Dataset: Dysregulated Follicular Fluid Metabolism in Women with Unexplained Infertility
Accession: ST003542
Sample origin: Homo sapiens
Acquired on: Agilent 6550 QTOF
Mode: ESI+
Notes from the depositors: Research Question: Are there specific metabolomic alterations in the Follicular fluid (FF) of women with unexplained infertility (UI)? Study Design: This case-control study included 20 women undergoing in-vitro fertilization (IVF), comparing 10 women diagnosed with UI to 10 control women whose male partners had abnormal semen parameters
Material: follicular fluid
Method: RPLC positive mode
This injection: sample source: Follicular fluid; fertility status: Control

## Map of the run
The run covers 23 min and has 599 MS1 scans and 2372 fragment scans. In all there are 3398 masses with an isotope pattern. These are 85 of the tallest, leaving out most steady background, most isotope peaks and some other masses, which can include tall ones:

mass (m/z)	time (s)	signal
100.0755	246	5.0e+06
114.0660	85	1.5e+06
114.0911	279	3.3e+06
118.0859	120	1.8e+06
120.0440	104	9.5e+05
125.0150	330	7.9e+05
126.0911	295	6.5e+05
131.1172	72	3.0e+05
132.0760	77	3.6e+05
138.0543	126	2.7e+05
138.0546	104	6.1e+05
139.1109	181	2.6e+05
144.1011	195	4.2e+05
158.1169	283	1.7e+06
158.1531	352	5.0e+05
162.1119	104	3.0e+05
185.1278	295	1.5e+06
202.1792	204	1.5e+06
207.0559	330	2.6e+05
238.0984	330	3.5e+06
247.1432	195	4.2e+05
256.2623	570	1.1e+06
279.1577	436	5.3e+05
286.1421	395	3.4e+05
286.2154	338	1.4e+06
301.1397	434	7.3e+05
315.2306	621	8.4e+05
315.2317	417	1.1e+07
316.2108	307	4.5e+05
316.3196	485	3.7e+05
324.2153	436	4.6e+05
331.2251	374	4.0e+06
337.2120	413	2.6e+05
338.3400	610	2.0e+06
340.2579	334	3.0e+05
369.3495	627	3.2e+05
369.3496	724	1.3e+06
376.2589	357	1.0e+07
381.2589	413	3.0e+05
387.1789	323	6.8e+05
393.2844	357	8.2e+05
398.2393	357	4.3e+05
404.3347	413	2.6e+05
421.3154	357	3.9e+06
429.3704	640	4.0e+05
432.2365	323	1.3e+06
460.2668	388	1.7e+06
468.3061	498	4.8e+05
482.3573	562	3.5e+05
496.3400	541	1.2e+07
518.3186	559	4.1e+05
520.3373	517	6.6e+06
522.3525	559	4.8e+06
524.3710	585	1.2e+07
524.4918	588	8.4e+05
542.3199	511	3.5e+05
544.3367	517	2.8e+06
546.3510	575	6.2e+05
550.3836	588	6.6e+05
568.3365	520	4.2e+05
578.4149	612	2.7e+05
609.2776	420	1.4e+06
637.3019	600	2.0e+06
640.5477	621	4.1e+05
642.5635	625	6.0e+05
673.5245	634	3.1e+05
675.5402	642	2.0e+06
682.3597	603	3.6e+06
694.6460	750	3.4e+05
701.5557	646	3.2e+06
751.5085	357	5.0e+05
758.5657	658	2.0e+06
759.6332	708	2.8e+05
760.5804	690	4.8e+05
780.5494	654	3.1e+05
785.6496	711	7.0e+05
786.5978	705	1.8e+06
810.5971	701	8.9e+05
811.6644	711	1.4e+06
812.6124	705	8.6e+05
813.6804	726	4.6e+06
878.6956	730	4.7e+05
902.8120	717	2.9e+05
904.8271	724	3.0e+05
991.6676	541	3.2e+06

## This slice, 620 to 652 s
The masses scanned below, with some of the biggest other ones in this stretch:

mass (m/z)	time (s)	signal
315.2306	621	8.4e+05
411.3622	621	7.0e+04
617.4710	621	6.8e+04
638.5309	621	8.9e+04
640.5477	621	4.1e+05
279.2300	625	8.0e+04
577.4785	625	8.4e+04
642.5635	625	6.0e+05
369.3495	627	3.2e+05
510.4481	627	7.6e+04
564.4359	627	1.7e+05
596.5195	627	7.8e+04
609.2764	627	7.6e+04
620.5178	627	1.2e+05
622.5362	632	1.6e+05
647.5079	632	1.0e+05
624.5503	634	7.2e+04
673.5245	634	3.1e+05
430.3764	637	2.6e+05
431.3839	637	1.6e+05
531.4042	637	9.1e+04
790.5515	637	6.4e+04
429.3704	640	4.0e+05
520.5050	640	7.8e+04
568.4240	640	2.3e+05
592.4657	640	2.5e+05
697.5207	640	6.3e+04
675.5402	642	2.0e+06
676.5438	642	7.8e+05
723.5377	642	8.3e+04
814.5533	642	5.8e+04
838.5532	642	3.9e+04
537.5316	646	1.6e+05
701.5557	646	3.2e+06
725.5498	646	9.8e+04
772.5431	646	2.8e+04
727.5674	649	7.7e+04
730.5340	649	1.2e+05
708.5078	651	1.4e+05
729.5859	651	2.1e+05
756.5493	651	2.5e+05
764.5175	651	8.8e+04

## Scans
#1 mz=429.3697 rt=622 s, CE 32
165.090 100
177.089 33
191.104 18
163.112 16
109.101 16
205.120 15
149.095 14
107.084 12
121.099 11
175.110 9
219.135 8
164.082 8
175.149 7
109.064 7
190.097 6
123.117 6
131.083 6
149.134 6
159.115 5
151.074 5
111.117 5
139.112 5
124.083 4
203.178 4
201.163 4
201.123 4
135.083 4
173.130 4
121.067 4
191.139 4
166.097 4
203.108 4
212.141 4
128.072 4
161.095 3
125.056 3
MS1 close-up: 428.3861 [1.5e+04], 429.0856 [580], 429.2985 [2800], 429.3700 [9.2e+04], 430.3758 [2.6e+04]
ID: Tentative composition C29H49O2+. Estimated probability 0.54. Likely class: Prenol lipids.
Peak formulas, by exact mass: 205.120 C13H17O2+ | 203.178 C15H23+ | 201.163 C15H21+ | 177.089 C11H13O2+ | 175.110 C12H15O+ | 165.090 C10H13O2+ | 159.115 C12H15+ | 151.074 C9H11O2+ | 149.095 C10H13O+ | 111.117 C8H15+ | 109.101 C8H13+ | 109.064 C7H9O+ | 107.084 C8H11+

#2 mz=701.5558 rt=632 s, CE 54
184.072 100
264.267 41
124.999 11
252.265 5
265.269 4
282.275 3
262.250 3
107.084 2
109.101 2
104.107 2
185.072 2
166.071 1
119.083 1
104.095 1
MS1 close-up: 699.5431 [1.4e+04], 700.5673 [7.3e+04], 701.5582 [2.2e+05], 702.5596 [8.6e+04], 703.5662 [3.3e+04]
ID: sphingomyelin; SM 34:2;O2; C39H77N2O6P; [M+H]+. Only the total of carbons and double bonds is known.
Peak formulas, by exact mass: 264.267 C18H34N+ | 184.072 C5H15NO4P+ | 124.999 C2H6O4P+

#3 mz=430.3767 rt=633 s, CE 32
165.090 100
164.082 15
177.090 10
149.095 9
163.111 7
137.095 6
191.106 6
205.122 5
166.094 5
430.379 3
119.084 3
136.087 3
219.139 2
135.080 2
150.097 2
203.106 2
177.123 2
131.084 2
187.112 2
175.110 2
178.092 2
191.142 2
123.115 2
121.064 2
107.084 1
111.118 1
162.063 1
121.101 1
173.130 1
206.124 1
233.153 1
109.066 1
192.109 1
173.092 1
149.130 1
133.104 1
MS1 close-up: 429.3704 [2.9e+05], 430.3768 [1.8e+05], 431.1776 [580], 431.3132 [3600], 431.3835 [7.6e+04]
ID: Level 3: C29H50O2 | [M]+ | alpha-Tocopherol or isomer | C(C)(CCCC(C)C)CCCC(C)CCCC1(C)CCc2c(C)c(O)c(C)c(C)c2O1 The spectrum does not place double bonds or branches. Class: Lipids and lipid-like molecules / Prenol lipids.
Peak formulas, by exact mass: 430.379 precursor | 205.122 C13H17O2+ | 165.090 C10H13O2+ | 163.111 C11H15O+

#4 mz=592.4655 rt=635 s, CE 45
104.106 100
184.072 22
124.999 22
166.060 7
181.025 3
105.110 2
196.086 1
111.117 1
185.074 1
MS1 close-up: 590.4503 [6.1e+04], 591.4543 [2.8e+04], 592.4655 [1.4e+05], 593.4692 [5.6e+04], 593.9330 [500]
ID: [M+H]+ of LPC O-24:1, C32H66NO6P. Estimated probability 0.93.
Peak formulas, by exact mass: 184.072 C5H15NO4P+ | 124.999 C2H6O4P+ | 104.106 C5H14NO+

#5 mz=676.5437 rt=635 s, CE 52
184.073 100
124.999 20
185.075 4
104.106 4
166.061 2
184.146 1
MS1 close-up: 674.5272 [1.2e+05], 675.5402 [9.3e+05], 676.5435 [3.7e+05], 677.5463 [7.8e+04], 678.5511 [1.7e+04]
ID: Probably SM 32:1;O2, C37H75N2O6P, as [M+H]+. The selected precursor is its M+1 isotope peak. Estimated probability 0.89.

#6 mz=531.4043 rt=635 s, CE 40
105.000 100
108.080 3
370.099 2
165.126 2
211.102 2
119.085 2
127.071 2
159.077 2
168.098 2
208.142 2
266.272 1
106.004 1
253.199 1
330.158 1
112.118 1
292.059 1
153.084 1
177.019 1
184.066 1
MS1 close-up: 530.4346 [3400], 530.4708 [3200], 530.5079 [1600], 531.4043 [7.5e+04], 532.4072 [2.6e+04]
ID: Tentative composition C30H59O5S+. Estimated probability 0.81. Likely class: Carboxylic acids and derivatives.
Peak formulas, by exact mass: 105.000 C3H5O2S+

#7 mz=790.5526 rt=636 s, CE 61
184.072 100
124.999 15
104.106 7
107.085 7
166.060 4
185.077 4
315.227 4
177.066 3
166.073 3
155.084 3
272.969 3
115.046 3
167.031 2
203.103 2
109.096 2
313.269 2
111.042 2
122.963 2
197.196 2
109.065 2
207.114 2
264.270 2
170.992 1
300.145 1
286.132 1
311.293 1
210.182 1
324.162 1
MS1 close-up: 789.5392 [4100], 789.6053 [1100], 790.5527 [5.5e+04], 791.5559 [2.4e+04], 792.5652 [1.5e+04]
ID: Ion C42H81NO10P+, likely [M+H]+ of C42H80NO10P; structure open. Estimated probability 0.89. Likely class: Glycerophospholipids.
Peak formulas, by exact mass: 184.072 C5H15NO4P+ | 124.999 C2H6O4P+ | 107.085 C8H11+ | 104.106 C5H14NO+

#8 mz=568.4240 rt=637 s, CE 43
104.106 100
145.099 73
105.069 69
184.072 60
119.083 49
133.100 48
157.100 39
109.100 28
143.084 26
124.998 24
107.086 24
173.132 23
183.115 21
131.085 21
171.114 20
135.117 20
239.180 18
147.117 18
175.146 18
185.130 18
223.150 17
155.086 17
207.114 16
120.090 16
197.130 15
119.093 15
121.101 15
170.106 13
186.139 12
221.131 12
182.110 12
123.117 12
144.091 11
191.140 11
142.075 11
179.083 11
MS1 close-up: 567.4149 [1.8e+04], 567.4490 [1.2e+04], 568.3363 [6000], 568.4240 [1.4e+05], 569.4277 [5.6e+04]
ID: Low-mass fragments fit 173.132 C13H17+, 157.100 C12H13+, 145.099 C11H13+, 143.084 C11H11+, 133.100 C10H13+, 131.085 C10H11+, 121.101 C9H13+, 109.100 C8H13+, 107.086 C8H11+, 105.069 C8H9+, 104.106 C5H14NO+. Commonly read as 104.106 (choline), though other structures fit. No formula scored well. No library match.

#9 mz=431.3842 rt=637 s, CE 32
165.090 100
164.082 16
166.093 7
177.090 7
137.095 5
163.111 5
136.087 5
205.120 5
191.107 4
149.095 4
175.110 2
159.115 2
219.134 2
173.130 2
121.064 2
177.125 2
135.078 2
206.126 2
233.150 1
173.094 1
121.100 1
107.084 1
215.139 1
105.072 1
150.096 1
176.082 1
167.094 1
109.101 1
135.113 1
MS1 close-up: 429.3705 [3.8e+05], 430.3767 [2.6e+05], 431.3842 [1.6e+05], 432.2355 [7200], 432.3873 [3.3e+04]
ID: [M+H]+ of C29H50O2: alpha-Tocopherol, Cc1c(C)c2c(c(C)c1O)CCC(C)(CCCC(C)CCCC(C)CCCC(C)C)O2, or an isomer much like it. Estimated probability 0.91. Likely class: Prenol lipids.
Peak formulas, by exact mass: 205.120 C13H17O2+ | 177.090 C11H13O2+ | 165.090 C10H13O2+ | 164.082 C10H12O2+• | 163.111 C11H15O+ | 137.095 C9H13O+
Possible structures for C29H50O2 [M+H]+ (probability): alpha-Tocopherol, Cc1c(C)c2c(c(C)c1O)CCC(C)(CCCC(C)CCCC(C)CCCC(C)C)O2: 13% | not listed: 87%

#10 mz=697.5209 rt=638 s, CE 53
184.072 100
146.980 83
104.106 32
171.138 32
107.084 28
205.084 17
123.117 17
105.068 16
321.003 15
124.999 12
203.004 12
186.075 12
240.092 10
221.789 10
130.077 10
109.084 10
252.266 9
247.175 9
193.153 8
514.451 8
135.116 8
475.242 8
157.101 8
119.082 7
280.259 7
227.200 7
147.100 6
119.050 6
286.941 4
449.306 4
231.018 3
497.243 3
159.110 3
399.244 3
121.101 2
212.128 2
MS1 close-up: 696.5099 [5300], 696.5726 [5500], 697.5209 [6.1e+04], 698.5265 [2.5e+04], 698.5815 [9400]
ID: Composition C37H75N2NaO6P+; not identified further. This ion alone may not settle the call. Estimated probability 0.98.
Peak formulas, by exact mass: 449.306 C20H47N2NaO5P+ | 280.259 C16H35NNaO+ | 252.266 C17H34N+ | 247.175 C13H24N2NaO+ | 205.084 C12H13O3+ | 193.153 C8H21N2O3+ | 157.101 C12H13+ | 147.100 C7H15O3+ | 146.980 C2H5NaO4P+ | 135.116 C10H15+ | 123.117 C9H15+ | 107.084 C8H11+ | 104.106 C5H14NO+

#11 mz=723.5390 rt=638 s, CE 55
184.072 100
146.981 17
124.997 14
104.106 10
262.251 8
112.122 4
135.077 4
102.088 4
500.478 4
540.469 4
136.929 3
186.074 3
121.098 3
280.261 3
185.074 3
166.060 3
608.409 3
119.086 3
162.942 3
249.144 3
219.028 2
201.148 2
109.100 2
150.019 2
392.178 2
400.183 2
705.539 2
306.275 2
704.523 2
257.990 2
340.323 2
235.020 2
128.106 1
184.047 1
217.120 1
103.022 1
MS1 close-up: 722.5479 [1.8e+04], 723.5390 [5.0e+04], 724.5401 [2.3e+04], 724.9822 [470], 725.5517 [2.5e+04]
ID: Elutes with scan 2, and together they fit one molecule, C39H77N2O6P, as [M+H]+ there and [M+Na]+ here. The ion is then C39H77N2NaO6P+.
Peak formulas, by exact mass: 262.251 C18H32N+ | 146.981 C2H5NaO4P+ | 124.997 C4HN2O3+ | 104.106 C5H14NO+

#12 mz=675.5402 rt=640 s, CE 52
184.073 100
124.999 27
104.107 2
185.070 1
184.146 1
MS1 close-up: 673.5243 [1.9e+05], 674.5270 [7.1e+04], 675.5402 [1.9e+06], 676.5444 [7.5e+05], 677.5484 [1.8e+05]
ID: Fragments are those of a sphingomyelin. Mass fits SM 32:1;O2, C37H75N2O6P, as [M+H]+. Sum composition; the individual chains are not resolved.
Peak formulas, by exact mass: 184.073 C5H15NO4P+ | 124.999 C2H6O4P+

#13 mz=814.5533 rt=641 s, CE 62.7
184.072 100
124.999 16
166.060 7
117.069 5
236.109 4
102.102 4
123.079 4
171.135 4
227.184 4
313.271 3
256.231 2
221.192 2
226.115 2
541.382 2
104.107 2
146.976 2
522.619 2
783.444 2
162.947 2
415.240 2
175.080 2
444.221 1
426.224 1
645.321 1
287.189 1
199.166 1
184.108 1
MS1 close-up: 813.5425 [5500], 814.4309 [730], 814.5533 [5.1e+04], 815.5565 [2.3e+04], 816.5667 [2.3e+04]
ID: Ion C44H81NO10P+, likely [M+H]+ of C44H80NO10P; structure open. Estimated probability 0.75. Likely class: Glycerophospholipids.
Peak formulas, by exact mass: 184.072 C5H15NO4P+ | 124.999 C2H6O4P+ | 117.069 C9H9+
Possible structures for C44H82NO11P [M+H-H2O]+ (probability): p-isopgf2-pc, CCCCCCCCCCCCCCCC(=O)OCC(COP(=O)([O-])OCC[N+](C)(C)C)OC(=O)CCCC=CCC1C(O)CC(O)C1C=CC(O)CCCCC: 8% | not listed: 92%

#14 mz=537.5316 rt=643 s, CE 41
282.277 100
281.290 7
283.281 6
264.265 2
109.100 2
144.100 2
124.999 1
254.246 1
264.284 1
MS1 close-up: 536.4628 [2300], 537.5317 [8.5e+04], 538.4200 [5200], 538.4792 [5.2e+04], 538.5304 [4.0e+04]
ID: Tentatively N-[2-(hexadecanoylamino)ethyl]hexadecanamide, CCCCCCCCCCCCCCCC(=O)NCCNC(=O)CCCCCCCCCCCCCCC or a related isomer (C34H68N2O2, [M+H]+). Estimated probability 0.66. Likely class: Fatty Acyls.
Peak formulas, by exact mass: 282.277 C18H36NO+

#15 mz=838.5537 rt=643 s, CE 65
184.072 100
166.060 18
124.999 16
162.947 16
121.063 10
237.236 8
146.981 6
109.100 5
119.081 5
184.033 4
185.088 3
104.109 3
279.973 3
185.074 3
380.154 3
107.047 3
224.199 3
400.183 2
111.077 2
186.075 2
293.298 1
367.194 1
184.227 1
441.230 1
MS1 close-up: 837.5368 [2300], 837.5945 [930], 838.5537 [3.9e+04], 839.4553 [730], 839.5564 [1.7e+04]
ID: Ion C46H81NO10P+, likely [M+H]+ of C46H80NO10P; structure open. Estimated probability 0.85. Likely class: Glycerophospholipids.
Peak formulas, by exact mass: 184.072 C5H15NO4P+ | 124.999 C2H6O4P+ | 121.063 C8H9O+ | 109.100 C8H13+

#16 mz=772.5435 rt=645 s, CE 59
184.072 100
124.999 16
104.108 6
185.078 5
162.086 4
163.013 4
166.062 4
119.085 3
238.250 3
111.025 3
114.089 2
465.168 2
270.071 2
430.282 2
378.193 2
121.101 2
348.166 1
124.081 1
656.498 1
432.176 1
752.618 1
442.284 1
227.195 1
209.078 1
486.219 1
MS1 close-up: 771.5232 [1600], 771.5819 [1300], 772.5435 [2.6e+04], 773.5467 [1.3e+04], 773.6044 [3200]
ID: Probably PC 34:3;O, C42H78NO9P, as [M+H]+. Estimated probability 0.83.
Peak formulas, by exact mass: 184.072 C5H15NO4P+ | 124.999 C2H6O4P+

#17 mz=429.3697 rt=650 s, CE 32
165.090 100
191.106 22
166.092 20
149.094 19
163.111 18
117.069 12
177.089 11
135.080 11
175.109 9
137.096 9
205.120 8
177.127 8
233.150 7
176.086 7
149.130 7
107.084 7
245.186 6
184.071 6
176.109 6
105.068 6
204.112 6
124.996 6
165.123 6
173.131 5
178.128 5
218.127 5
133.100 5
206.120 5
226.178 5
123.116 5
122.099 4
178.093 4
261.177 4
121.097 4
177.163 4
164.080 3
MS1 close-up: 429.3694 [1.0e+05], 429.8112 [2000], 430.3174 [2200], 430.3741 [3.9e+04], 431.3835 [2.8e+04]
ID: Composition C29H49O2+; not identified further. This scan alone may not settle the call. Estimated probability 0.94.
Peak formulas, by exact mass: 191.106 C12H15O2+ | 177.089 C11H13O2+ | 173.131 C13H17+ | 165.090 C10H13O2+ | 163.111 C11H15O+ | 149.094 C10H13O+ | 135.080 C9H11O+ | 133.100 C10H13+ | 123.116 C9H15+ | 117.069 C9H9+

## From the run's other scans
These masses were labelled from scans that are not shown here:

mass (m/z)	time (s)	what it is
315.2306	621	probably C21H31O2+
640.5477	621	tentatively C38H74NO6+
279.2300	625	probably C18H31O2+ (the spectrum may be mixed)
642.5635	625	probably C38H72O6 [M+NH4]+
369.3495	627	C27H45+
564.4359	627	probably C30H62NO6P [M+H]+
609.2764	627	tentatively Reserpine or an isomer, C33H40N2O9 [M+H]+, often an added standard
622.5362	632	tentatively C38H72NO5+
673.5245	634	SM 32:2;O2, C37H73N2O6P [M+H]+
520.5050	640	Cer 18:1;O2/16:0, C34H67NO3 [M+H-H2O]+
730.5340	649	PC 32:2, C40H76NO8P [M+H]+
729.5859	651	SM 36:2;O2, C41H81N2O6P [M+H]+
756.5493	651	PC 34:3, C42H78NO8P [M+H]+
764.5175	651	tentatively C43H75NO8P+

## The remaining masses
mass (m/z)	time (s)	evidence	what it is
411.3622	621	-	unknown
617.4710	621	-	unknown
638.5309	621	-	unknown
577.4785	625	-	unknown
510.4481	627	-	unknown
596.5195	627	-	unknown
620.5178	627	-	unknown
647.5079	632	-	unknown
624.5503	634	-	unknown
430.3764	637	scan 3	tentatively alpha-Tocopherol or an isomer, C29H50O2 [M]+
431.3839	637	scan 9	alpha-Tocopherol or an isomer, C29H50O2 [M+H]+
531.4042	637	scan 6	tentatively C30H59O5S+
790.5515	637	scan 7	probably C42H80NO10P [M+H]+
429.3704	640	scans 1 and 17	tentatively C29H49O2+
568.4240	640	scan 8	unknown
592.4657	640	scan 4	LPC O-24:1, C32H66NO6P [M+H]+
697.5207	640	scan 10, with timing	probably [M+Na]+ of the molecule that gives 675.5402 (SM 32:1;O2)
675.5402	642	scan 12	SM 32:1;O2, C37H75N2O6P [M+H]+
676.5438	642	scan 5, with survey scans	probably an isotope peak of 675.5402
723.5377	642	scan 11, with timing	probably [M+Na]+ of the molecule that gives 701.5557 (SM 34:2;O2)
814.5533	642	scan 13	probably C44H80NO10P [M+H]+
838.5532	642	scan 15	probably C46H80NO10P [M+H]+
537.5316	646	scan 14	tentatively N-[2-(hexadecanoylamino)ethyl]hexadecanamide or an isomer, C34H68N2O2 [M+H]+, usually a lab contaminant
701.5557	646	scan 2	SM 34:2;O2, C39H77N2O6P [M+H]+
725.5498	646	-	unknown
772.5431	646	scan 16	likely PC 34:3;O, C42H78NO9P [M+H]+
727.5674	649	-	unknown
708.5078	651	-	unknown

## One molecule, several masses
- At 642 s, 2 masses probably come from one molecule, SM 32:1;O2 (C37H75N2O6P): 675.5402 [M+H]+ and 697.5207 [M+Na]+.
- At 646 s, 2 masses probably come from one molecule, SM 34:2;O2 (C39H77N2O6P): 701.5557 [M+H]+ and 723.5377 [M+Na]+.